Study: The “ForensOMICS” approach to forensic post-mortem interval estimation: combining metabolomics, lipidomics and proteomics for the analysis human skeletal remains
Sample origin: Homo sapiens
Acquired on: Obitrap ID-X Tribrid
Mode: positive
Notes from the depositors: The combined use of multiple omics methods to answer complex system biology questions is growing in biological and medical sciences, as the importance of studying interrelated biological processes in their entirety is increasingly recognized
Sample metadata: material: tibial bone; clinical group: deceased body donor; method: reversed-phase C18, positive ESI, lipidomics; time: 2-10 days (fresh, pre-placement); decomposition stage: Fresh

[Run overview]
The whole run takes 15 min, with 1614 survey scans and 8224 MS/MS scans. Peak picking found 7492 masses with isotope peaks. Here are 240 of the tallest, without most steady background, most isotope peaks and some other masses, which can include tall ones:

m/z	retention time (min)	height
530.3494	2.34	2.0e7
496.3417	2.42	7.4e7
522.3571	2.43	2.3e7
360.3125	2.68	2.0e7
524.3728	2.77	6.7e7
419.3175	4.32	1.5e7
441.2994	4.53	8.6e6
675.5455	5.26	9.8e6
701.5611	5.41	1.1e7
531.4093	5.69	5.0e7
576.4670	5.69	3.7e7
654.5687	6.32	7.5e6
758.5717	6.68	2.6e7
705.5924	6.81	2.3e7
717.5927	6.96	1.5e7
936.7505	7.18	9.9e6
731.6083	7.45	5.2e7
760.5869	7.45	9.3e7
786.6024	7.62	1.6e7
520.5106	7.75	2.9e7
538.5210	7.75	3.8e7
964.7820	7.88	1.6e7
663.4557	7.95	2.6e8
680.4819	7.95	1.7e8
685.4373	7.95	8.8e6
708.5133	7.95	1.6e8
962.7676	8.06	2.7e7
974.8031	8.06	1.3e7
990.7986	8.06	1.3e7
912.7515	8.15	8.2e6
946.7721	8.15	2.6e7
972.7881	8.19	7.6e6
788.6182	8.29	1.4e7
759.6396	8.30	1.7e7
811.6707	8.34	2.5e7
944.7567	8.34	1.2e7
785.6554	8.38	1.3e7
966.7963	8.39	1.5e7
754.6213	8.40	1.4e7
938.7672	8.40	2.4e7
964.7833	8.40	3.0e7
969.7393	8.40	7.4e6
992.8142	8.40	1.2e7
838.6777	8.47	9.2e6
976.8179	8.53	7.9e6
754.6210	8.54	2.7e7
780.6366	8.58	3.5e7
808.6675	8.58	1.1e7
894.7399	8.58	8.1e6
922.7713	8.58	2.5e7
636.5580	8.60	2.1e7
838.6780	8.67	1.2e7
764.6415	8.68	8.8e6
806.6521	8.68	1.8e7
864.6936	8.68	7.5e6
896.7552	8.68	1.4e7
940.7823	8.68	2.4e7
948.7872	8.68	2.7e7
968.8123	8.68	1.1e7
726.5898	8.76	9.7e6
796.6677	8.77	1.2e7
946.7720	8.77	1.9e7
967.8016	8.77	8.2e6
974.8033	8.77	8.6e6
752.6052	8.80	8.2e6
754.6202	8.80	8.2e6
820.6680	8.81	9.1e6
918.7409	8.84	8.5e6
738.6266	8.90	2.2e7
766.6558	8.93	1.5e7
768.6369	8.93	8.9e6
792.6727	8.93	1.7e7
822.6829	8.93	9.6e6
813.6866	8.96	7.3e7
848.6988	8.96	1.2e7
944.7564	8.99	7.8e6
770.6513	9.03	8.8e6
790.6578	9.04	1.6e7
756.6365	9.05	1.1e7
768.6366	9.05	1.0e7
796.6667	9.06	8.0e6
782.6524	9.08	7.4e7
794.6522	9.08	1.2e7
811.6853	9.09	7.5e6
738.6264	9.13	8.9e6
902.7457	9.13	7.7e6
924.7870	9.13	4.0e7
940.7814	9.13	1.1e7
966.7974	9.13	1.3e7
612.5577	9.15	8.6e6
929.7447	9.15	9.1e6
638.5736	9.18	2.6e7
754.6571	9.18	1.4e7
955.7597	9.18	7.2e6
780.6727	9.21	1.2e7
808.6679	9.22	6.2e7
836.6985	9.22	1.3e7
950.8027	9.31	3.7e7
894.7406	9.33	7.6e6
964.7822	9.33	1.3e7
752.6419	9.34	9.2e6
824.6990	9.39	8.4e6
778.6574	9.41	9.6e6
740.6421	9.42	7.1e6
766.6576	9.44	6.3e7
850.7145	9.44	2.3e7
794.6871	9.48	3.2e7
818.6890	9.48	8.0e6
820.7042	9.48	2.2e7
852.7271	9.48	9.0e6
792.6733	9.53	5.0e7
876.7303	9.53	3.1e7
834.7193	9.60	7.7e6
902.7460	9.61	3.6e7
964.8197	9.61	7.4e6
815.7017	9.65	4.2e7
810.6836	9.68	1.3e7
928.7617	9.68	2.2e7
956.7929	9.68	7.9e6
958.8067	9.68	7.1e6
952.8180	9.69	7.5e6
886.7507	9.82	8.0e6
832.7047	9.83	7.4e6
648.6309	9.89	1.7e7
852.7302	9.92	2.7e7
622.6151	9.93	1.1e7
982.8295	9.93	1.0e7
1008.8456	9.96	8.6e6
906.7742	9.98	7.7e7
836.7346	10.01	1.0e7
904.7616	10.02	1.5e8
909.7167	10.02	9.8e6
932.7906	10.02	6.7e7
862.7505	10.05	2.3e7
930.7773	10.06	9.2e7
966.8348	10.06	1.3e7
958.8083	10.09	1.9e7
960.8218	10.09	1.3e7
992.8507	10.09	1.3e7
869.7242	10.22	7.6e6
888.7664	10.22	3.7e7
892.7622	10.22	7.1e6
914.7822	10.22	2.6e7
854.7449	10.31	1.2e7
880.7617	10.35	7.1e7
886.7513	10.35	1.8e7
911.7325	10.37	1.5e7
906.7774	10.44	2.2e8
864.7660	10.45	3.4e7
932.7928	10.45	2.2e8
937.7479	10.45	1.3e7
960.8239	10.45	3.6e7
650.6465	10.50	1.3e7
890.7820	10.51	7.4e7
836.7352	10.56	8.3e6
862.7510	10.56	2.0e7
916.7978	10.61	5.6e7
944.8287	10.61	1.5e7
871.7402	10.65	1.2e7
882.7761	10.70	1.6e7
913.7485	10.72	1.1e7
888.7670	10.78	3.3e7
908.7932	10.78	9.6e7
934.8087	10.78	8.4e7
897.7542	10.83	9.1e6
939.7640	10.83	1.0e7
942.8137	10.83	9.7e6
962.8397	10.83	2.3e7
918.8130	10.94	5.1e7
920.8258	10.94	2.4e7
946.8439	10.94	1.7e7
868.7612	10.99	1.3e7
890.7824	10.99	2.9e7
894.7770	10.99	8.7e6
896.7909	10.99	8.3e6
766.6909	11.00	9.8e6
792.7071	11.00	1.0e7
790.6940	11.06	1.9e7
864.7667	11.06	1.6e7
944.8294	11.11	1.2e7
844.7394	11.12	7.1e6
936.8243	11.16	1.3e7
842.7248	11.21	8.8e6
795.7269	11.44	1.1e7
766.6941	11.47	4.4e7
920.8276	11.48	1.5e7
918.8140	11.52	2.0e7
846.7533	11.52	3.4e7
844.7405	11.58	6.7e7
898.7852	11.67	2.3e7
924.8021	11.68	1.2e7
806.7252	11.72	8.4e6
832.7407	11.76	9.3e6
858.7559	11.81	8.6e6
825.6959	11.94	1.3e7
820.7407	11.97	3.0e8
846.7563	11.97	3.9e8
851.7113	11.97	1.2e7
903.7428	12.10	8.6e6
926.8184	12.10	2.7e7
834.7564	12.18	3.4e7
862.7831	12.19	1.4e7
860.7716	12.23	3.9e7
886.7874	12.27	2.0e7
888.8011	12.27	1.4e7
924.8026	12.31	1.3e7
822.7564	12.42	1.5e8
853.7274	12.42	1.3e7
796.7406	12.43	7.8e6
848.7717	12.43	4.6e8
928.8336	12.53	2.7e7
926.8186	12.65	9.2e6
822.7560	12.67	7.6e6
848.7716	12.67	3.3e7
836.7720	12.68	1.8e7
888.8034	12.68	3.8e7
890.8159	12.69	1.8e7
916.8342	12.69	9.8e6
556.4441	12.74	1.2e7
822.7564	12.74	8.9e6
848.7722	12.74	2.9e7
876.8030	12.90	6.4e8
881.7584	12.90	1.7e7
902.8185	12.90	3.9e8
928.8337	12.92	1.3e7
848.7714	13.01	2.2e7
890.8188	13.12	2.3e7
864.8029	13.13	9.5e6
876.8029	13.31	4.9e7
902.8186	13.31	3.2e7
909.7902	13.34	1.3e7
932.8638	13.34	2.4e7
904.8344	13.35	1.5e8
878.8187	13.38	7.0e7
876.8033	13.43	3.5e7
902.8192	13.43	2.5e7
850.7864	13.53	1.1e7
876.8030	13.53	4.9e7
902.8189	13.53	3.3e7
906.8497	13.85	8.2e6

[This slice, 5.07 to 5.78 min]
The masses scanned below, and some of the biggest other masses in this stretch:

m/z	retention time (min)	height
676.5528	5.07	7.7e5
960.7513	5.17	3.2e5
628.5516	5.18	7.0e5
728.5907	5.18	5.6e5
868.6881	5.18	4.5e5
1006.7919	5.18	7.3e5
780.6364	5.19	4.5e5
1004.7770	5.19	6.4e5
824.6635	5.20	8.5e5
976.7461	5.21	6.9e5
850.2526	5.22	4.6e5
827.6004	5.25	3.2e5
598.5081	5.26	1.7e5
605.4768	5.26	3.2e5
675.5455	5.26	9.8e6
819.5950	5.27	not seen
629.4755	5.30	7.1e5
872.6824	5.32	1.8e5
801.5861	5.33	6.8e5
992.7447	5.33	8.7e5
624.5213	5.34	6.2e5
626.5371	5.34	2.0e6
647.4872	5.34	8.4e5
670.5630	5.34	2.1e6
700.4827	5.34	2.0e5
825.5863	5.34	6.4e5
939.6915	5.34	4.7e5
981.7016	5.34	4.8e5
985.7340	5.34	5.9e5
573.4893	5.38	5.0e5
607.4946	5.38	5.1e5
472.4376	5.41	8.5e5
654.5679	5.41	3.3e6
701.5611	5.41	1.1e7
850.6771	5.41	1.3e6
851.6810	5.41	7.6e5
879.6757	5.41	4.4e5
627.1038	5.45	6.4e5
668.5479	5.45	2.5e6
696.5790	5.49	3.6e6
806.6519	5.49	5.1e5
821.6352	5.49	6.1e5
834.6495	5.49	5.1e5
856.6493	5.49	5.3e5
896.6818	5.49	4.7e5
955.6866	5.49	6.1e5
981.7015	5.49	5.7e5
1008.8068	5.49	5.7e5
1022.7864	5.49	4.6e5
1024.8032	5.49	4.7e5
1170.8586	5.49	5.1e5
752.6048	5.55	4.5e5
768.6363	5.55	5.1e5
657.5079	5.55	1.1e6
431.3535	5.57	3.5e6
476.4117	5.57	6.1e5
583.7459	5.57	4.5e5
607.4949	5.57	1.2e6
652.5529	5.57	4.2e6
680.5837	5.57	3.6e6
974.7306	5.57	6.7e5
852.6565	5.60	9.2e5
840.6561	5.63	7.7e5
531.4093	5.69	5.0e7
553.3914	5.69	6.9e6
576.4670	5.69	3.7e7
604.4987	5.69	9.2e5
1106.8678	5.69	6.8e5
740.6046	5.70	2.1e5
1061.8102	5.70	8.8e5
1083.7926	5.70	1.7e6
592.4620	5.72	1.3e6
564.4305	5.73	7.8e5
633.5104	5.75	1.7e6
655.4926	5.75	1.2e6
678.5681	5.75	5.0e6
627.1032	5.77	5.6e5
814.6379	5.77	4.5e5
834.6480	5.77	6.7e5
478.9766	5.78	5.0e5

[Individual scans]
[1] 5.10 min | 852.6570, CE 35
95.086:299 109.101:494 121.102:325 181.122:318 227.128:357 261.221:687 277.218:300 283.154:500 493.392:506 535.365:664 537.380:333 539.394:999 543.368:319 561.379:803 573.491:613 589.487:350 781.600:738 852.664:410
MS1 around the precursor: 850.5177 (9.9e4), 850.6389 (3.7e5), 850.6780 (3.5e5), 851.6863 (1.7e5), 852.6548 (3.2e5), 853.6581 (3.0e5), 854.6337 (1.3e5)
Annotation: Reads as siloxane background ion. A better scan would help confirm this.

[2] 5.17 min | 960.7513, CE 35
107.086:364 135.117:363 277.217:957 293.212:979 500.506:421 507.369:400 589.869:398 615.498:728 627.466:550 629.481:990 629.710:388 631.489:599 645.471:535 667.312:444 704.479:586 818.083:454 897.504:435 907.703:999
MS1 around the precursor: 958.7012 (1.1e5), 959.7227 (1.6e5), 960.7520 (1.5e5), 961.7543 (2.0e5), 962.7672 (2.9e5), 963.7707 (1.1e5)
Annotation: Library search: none. Formula: undetermined. Low-mass fragments fit 135.117 C10H15+, 107.086 C8H11+.

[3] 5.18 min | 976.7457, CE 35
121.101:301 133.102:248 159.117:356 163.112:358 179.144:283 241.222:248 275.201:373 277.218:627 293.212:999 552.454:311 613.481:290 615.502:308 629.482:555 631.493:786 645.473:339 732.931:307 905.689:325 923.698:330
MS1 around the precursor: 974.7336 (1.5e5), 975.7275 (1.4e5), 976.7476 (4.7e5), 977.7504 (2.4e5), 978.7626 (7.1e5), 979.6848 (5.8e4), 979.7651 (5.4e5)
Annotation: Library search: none. Formula: undetermined. Low-mass fragments fit 163.112 C11H15O+, 159.117 C12H15+, 121.101 C9H13+.

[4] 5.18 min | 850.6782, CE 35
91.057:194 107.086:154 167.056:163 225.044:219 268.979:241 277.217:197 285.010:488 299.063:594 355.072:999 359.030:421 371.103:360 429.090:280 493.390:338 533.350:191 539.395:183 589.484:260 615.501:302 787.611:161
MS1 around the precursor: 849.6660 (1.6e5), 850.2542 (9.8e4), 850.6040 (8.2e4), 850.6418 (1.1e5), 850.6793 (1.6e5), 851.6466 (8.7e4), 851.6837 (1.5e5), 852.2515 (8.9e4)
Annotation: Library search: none. Formula: undetermined. Low-mass fragments fit 107.086 C8H11+. The spectrum may be mixed.

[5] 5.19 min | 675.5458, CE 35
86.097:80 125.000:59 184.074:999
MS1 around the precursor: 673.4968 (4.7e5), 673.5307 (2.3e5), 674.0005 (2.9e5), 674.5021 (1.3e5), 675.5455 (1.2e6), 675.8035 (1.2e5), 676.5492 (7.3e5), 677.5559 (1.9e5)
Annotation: [M+H]+ of SM 32:1;O2, C37H75N2O6P (rule-based lipid annotation).
Peak assignments:
86.097 C5H12N+
125.000 C2H6O4P+
184.074 C5H15NO4P+

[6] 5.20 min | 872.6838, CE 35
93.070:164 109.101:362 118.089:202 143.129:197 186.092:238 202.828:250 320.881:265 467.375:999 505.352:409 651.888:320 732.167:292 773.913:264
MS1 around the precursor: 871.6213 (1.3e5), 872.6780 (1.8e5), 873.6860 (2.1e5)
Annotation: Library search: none. Formula: undetermined. Low-mass fragments fit 109.101 C8H13+, 93.070 C7H9+.

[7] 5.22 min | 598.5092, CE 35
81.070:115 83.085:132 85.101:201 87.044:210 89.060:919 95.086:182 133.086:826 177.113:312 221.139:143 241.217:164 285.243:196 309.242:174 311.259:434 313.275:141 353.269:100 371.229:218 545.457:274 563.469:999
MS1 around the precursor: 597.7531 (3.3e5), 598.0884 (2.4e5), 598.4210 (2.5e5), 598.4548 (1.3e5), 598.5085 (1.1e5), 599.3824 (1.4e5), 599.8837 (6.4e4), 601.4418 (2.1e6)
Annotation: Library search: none. Formula: undetermined. Low-mass fragments fit 95.086 C7H11+, 89.060 C4H9O2+, 87.044 C4H7O2+, 85.101 C6H13+, 83.085 C6H11+, 81.070 C6H9+. Possible markers: 89.060 (polyethylene glycol unit). The spectrum may be mixed.

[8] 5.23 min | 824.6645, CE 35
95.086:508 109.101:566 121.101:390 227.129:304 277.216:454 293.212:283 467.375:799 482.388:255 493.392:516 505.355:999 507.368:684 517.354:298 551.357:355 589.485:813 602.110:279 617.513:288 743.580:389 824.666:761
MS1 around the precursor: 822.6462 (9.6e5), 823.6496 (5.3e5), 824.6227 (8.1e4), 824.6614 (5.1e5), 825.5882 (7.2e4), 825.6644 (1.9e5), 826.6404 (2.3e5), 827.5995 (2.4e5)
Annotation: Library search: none. Formula: undetermined. Low-mass fragments fit 121.101 C9H13+, 109.101 C8H13+, 95.086 C7H11+.

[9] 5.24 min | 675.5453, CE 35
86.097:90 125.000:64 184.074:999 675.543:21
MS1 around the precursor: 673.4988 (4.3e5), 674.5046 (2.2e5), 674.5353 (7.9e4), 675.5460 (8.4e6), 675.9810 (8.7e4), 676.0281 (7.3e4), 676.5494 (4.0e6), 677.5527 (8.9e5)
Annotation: C37H76N2O6P+; most likely C37H75N2O6P as [M+H]+. No structure assigned.
Peak assignments:
86.097 C5H12N+
125.000 C2H6O4P+
184.074 C5H15NO4P+
675.543 C37H76N2O6P+ precursor

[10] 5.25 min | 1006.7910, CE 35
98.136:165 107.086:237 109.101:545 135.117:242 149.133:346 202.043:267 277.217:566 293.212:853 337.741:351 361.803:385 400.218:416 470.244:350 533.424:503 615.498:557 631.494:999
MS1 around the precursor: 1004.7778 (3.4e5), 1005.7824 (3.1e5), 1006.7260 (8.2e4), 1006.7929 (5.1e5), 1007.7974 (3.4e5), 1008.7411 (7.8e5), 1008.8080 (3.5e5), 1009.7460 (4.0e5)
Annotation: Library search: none. Formula: undetermined. Low-mass fragments fit 149.133 C11H17+, 135.117 C10H15+, 109.101 C8H13+, 107.086 C8H11+.

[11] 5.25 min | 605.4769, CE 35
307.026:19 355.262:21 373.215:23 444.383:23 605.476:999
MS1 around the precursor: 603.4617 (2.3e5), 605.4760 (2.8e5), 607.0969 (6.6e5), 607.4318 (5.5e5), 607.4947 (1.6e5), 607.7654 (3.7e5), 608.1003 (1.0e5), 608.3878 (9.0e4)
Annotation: Best ion formula, uncertain: C37H65O6+. A better scan would help confirm this.

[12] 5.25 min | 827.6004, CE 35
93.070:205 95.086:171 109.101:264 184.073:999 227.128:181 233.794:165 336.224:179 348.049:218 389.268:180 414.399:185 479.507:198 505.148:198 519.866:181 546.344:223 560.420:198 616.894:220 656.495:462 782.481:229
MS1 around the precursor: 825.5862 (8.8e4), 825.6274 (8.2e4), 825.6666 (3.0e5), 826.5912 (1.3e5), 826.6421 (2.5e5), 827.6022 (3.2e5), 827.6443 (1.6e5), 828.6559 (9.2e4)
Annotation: Likely the lipid PC 38:4;O (C46H84NO9P, [M+H]+). What was isolated is the M+1 isotope of that ion.

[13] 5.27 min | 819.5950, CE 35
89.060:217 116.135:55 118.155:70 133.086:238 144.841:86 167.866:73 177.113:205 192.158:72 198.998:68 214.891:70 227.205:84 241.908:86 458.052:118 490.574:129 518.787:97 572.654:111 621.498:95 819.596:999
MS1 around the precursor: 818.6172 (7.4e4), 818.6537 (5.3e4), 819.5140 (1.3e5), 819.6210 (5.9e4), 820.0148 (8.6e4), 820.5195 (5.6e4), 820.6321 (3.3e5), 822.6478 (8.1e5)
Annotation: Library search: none. Formula: undetermined. Low-mass fragments fit 89.060 C4H9O2+. Possible markers: 89.060 (polyethylene glycol unit).

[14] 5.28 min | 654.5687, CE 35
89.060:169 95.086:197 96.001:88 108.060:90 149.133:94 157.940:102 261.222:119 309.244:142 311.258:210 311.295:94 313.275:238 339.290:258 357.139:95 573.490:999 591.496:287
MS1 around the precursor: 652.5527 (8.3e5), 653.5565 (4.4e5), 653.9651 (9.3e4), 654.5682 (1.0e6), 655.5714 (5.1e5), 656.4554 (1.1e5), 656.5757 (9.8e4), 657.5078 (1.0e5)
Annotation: The ion is C39H76NO6+. Class: Glycerolipids.
Peak assignments:
95.086 C7H11+
149.133 C11H17+
261.222 C18H29O+
309.244 C19H33O3+
311.258 C19H35O3+
311.295 C20H39O2+
313.275 C19H37O3+
339.290 C21H39O3+
573.490 C37H65O4+
591.496 C37H67O5+

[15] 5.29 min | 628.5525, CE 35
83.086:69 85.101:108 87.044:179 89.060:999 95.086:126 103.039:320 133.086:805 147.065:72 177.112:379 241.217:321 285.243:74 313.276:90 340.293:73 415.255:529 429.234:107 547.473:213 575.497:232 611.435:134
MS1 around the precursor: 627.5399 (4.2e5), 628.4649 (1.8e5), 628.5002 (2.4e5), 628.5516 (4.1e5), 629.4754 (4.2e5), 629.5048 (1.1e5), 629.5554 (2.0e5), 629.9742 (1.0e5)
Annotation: Best ion formula, uncertain: C37H74NO6+. This spectrum alone may not be enough to confirm it. The spectrum may be mixed.
Peak assignments:
83.086 C6H11+
85.101 C6H13+
87.044 C4H7O2+
95.086 C7H11+
103.039 C4H7O3+
147.065 C6H11O4+
241.217 C15H29O2+
285.243 C17H33O3+
547.473 C35H63O4+

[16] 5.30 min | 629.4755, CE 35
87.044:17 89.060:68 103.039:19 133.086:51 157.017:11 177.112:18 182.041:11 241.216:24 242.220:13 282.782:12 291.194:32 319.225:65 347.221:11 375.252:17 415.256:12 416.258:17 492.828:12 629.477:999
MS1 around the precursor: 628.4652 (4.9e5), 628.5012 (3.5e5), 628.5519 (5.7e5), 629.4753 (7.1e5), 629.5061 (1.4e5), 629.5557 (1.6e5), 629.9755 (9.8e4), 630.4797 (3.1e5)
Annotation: Best ion formula, uncertain: C37H66NaO6+.
Peak assignments:
87.044 C4H7O2+
103.039 C4H7O3+
241.216 C15H29O2+
291.194 C16H28NaO3+
319.225 C18H32NaO3+
629.477 C37H66NaO6+ precursor

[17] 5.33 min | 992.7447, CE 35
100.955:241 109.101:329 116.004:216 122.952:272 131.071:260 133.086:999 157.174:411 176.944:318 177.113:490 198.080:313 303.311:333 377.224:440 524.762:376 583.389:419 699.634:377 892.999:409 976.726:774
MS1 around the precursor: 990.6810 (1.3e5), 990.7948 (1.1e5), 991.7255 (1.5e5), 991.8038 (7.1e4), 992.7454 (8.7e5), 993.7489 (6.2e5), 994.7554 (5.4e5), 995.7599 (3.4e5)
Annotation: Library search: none. Formula: undetermined. Low-mass fragments fit 131.071 C6H11O3+, 109.101 C8H13+.

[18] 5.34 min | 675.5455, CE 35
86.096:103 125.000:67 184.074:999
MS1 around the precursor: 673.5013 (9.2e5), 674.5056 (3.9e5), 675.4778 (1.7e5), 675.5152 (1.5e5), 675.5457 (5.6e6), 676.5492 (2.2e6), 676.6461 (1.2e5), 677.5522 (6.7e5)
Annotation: C37H76N2O6P+; most likely C37H75N2O6P as [M+H]+. No structure assigned.
Peak assignments:
86.096 C5H12N+
125.000 C2H6O4P+
184.074 C5H15NO4P+

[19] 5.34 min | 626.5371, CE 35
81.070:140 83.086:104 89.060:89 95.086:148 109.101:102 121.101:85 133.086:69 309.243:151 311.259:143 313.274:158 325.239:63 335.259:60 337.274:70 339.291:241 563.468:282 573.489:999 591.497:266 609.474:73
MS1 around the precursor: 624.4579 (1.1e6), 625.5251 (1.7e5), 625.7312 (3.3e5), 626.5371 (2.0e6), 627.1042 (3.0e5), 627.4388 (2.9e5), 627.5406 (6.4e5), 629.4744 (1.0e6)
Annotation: C37H72NO6+; most likely C37H68O6 as [M+NH4]+. No structure assigned.
Peak assignments:
81.070 C6H9+
83.086 C6H11+
95.086 C7H11+
109.101 C8H13+
121.101 C9H13+
309.243 C19H33O3+
311.259 C19H35O3+
313.274 C19H37O3+
325.239 C19H33O4+
335.259 C21H35O3+
337.274 C21H37O3+
339.291 C21H39O3+
563.468 C35H63O5+
573.489 C37H65O4+
591.497 C37H67O5+

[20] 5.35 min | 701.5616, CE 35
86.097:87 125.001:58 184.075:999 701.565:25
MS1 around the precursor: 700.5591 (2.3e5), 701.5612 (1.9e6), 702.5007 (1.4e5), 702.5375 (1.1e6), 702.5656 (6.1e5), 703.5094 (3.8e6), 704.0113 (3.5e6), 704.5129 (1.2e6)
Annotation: Lipid SM 34:2;O2 (C39H77N2O6P, [M+H]+); chains and positions are not fixed.
Peak assignments:
86.097 C5H12N+
125.001 C2H6O4P+
184.075 C12H10NO+
701.565 C39H78N2O6P+ precursor

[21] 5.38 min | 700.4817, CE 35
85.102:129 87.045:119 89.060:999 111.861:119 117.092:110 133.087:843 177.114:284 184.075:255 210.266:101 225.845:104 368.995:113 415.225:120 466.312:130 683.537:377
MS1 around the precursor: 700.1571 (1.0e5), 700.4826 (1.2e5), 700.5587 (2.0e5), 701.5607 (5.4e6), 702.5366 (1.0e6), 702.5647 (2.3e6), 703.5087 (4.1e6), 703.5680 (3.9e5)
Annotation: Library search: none. Formula: undetermined. Low-mass fragments fit 89.060 C4H9O2+, 87.045 C4H7O2+, 85.102 C6H13+. Possible markers: 89.060 (polyethylene glycol unit). The spectrum may be mixed.

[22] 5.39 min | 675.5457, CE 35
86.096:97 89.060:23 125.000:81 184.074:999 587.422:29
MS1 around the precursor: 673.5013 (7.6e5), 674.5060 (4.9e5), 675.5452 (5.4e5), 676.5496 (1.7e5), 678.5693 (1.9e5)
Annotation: sphingomyelin; SM 32:1;O2; C37H75N2O6P; [M+H]+. Only the total of carbons and double bonds is known.
Peak assignments:
86.096 C5H12N+
125.000 C2H6O4P+
184.074 C5H15NO4P+

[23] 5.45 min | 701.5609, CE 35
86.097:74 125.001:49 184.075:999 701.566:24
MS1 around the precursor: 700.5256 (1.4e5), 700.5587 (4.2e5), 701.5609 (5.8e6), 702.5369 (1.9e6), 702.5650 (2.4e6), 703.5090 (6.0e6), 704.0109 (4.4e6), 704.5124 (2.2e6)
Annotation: Lipid SM 34:2;O2 (C39H77N2O6P, [M+H]+); chains and positions are not fixed.
Peak assignments:
86.097 C5H12N+
125.001 C2H6O4P+
184.075 C12H10NO+
701.566 C39H78N2O6P+ precursor

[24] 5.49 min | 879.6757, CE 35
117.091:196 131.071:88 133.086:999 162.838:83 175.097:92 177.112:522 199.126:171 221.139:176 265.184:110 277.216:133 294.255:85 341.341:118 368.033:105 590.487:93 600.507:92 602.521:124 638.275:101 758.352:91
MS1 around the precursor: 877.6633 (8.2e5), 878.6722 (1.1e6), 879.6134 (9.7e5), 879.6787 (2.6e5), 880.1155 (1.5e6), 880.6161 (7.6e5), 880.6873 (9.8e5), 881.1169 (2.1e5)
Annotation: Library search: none. Formula: undetermined. Low-mass fragments fit 131.071 C6H11O3+, 117.091 C6H13O2+. The spectrum may be mixed.

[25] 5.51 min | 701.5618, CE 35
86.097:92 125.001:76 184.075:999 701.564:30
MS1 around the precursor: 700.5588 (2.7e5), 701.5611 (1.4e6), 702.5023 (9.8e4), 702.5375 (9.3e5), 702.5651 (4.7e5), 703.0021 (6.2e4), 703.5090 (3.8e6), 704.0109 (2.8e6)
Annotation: [M+H]+ of SM 34:2;O2, C39H77N2O6P (rule-based lipid annotation).
Peak assignments:
86.097 C5H12N+
125.001 C2H6O4P+
184.075 C12H10NO+
701.564 C39H78N2O6P+ precursor

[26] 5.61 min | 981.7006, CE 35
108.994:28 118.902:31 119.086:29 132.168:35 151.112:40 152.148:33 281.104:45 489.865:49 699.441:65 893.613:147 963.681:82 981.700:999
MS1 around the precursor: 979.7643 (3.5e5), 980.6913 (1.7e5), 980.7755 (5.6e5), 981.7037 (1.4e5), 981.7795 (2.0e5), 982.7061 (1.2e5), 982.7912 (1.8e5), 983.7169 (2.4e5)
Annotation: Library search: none. Formula: undetermined. Low-mass fragments fit 151.112 C10H15O+, 119.086 C9H11+. The spectrum may be mixed.

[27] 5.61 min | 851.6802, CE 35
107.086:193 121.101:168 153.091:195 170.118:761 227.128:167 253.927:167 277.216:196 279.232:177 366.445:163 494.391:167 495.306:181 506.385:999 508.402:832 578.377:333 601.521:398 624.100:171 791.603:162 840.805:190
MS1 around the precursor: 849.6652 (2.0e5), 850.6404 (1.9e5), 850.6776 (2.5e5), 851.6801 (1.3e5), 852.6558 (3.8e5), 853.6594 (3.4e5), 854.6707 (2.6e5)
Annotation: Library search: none. Formula: undetermined. Low-mass fragments fit 170.118 C9H16NO2+, 121.101 C9H13+, 107.086 C8H11+.

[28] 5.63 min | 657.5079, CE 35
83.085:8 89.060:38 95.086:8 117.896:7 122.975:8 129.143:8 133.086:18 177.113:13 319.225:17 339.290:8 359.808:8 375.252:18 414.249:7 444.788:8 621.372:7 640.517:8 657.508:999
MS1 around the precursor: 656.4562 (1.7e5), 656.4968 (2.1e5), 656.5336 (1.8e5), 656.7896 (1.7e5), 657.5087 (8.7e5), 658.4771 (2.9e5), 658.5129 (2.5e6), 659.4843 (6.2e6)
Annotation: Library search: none. Formula: undetermined. Low-mass fragments fit 95.086 C7H11+, 89.060 C4H9O2+, 83.085 C6H11+. Possible markers: 89.060 (polyethylene glycol unit).

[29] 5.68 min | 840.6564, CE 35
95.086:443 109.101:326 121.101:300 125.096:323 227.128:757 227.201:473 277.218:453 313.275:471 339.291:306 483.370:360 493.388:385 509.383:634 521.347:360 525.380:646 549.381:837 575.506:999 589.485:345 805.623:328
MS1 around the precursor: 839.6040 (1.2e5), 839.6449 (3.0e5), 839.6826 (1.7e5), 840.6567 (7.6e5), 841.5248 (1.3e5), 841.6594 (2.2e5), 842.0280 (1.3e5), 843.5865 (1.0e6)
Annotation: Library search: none. Formula: undetermined. Low-mass fragments fit 125.096 C8H13O+, 121.101 C9H13+, 109.101 C8H13+, 95.086 C7H11+.

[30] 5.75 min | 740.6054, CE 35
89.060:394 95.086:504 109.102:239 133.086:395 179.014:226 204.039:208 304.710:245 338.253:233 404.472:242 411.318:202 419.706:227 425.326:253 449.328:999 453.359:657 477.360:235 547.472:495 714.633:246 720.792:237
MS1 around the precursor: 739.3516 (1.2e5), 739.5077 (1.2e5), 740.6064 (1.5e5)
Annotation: Best ion formula, uncertain: C43H82NO8+.

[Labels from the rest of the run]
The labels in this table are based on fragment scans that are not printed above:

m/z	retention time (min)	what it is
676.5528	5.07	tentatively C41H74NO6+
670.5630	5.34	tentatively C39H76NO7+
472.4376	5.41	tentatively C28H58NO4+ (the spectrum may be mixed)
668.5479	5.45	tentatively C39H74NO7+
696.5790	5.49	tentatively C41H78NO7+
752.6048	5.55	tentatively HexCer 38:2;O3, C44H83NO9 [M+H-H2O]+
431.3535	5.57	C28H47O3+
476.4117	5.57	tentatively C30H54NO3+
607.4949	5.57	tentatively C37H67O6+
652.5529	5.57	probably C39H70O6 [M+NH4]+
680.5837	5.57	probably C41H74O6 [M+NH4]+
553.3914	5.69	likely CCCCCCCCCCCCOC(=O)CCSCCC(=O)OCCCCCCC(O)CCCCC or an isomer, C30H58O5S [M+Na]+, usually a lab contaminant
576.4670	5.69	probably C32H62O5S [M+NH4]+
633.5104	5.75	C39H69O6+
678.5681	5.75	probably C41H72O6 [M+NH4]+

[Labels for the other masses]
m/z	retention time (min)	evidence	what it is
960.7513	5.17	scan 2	unlabelled
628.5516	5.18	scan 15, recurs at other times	tentatively C37H74NO6+ (the spectrum may be mixed) (perhaps background, or a peak's tail)
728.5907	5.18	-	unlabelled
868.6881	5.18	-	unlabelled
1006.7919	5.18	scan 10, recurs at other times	unlabelled (perhaps background, or a peak's tail)
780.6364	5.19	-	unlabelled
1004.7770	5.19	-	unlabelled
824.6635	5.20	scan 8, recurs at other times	unlabelled (perhaps background, or a peak's tail)
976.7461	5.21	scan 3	unlabelled
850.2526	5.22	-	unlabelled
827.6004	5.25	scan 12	perhaps an isotope peak of C46H85NO9P+
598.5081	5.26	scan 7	unlabelled
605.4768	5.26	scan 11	tentatively C37H65O6+
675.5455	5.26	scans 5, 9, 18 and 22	SM 32:1;O2, C37H75N2O6P [M+H]+
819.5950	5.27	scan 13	unlabelled
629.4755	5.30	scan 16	tentatively C37H66NaO6+
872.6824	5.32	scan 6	unlabelled
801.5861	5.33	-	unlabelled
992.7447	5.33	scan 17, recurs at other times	unlabelled (perhaps background, or a peak's tail)
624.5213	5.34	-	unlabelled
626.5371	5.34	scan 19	probably C37H68O6 [M+NH4]+
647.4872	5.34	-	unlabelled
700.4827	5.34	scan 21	unlabelled
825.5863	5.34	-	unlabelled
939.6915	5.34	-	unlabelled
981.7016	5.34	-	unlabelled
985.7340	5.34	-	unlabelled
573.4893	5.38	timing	probably [M+H-2H2O]+ of the molecule that gives 626.5371 (C37H68O6)
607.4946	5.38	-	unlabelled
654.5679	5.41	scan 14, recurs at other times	C39H76NO6+ (perhaps background, or a peak's tail)
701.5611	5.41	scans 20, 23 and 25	SM 34:2;O2, C39H77N2O6P [M+H]+
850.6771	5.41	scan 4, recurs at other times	unlabelled (perhaps background, or a peak's tail)
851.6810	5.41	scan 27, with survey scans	probably an isotope peak of 850.6771
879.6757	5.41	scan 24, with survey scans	probably an isotope peak of 878.6725
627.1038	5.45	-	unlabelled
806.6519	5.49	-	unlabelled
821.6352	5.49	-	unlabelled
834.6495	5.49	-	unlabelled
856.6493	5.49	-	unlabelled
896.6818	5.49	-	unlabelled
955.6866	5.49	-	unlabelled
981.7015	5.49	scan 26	unlabelled
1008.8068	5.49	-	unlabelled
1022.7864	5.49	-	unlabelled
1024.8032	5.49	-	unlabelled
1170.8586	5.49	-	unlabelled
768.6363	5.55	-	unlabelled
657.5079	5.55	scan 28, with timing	probably [M+Na]+ of the molecule that gives 652.5529 (C39H70O6)
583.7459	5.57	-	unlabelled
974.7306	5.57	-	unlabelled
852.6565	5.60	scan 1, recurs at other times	probably a siloxane background ion (perhaps background, or a peak's tail)
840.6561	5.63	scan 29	unlabelled
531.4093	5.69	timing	probably [M+H]+ of the molecule that gives 553.3914 (likely CCCCCCCCCCCCOC(=O)CCSCCC(=O)OCCCCCCC(O)CCCCC or an isomer), usually a lab contaminant
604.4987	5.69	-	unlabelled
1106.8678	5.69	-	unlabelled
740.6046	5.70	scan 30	tentatively C43H82NO8+
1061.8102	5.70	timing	probably [2M+H]+ of the molecule that gives 553.3914 (likely CCCCCCCCCCCCOC(=O)CCSCCC(=O)OCCCCCCC(O)CCCCC or an isomer), usually a lab contaminant
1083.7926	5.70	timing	probably [2M+Na]+ of the molecule that gives 553.3914 (likely CCCCCCCCCCCCOC(=O)CCSCCC(=O)OCCCCCCC(O)CCCCC or an isomer), usually a lab contaminant
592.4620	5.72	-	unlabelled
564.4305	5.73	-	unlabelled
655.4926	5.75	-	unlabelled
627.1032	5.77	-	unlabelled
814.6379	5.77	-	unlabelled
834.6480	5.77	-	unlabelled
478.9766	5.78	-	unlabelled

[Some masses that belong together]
- At 5.34 min, 2 masses probably come from one molecule, C37H68O6: 626.5371 [M+NH4]+ and 573.4893 [M+H-2H2O]+.
- At 5.57 min, 2 masses probably come from one molecule, C39H70O6: 652.5529 [M+NH4]+ and 657.5079 [M+Na]+.
- At 5.69 min, 4 masses probably come from one molecule, likely CCCCCCCCCCCCOC(=O)CCSCCC(=O)OCCCCCCC(O)CCCCC or an isomer (C30H58O5S), usually a lab contaminant: 553.3914 [M+Na]+, 531.4093 [M+H]+, 1061.8102 [2M+H]+ and 1083.7926 [2M+Na]+.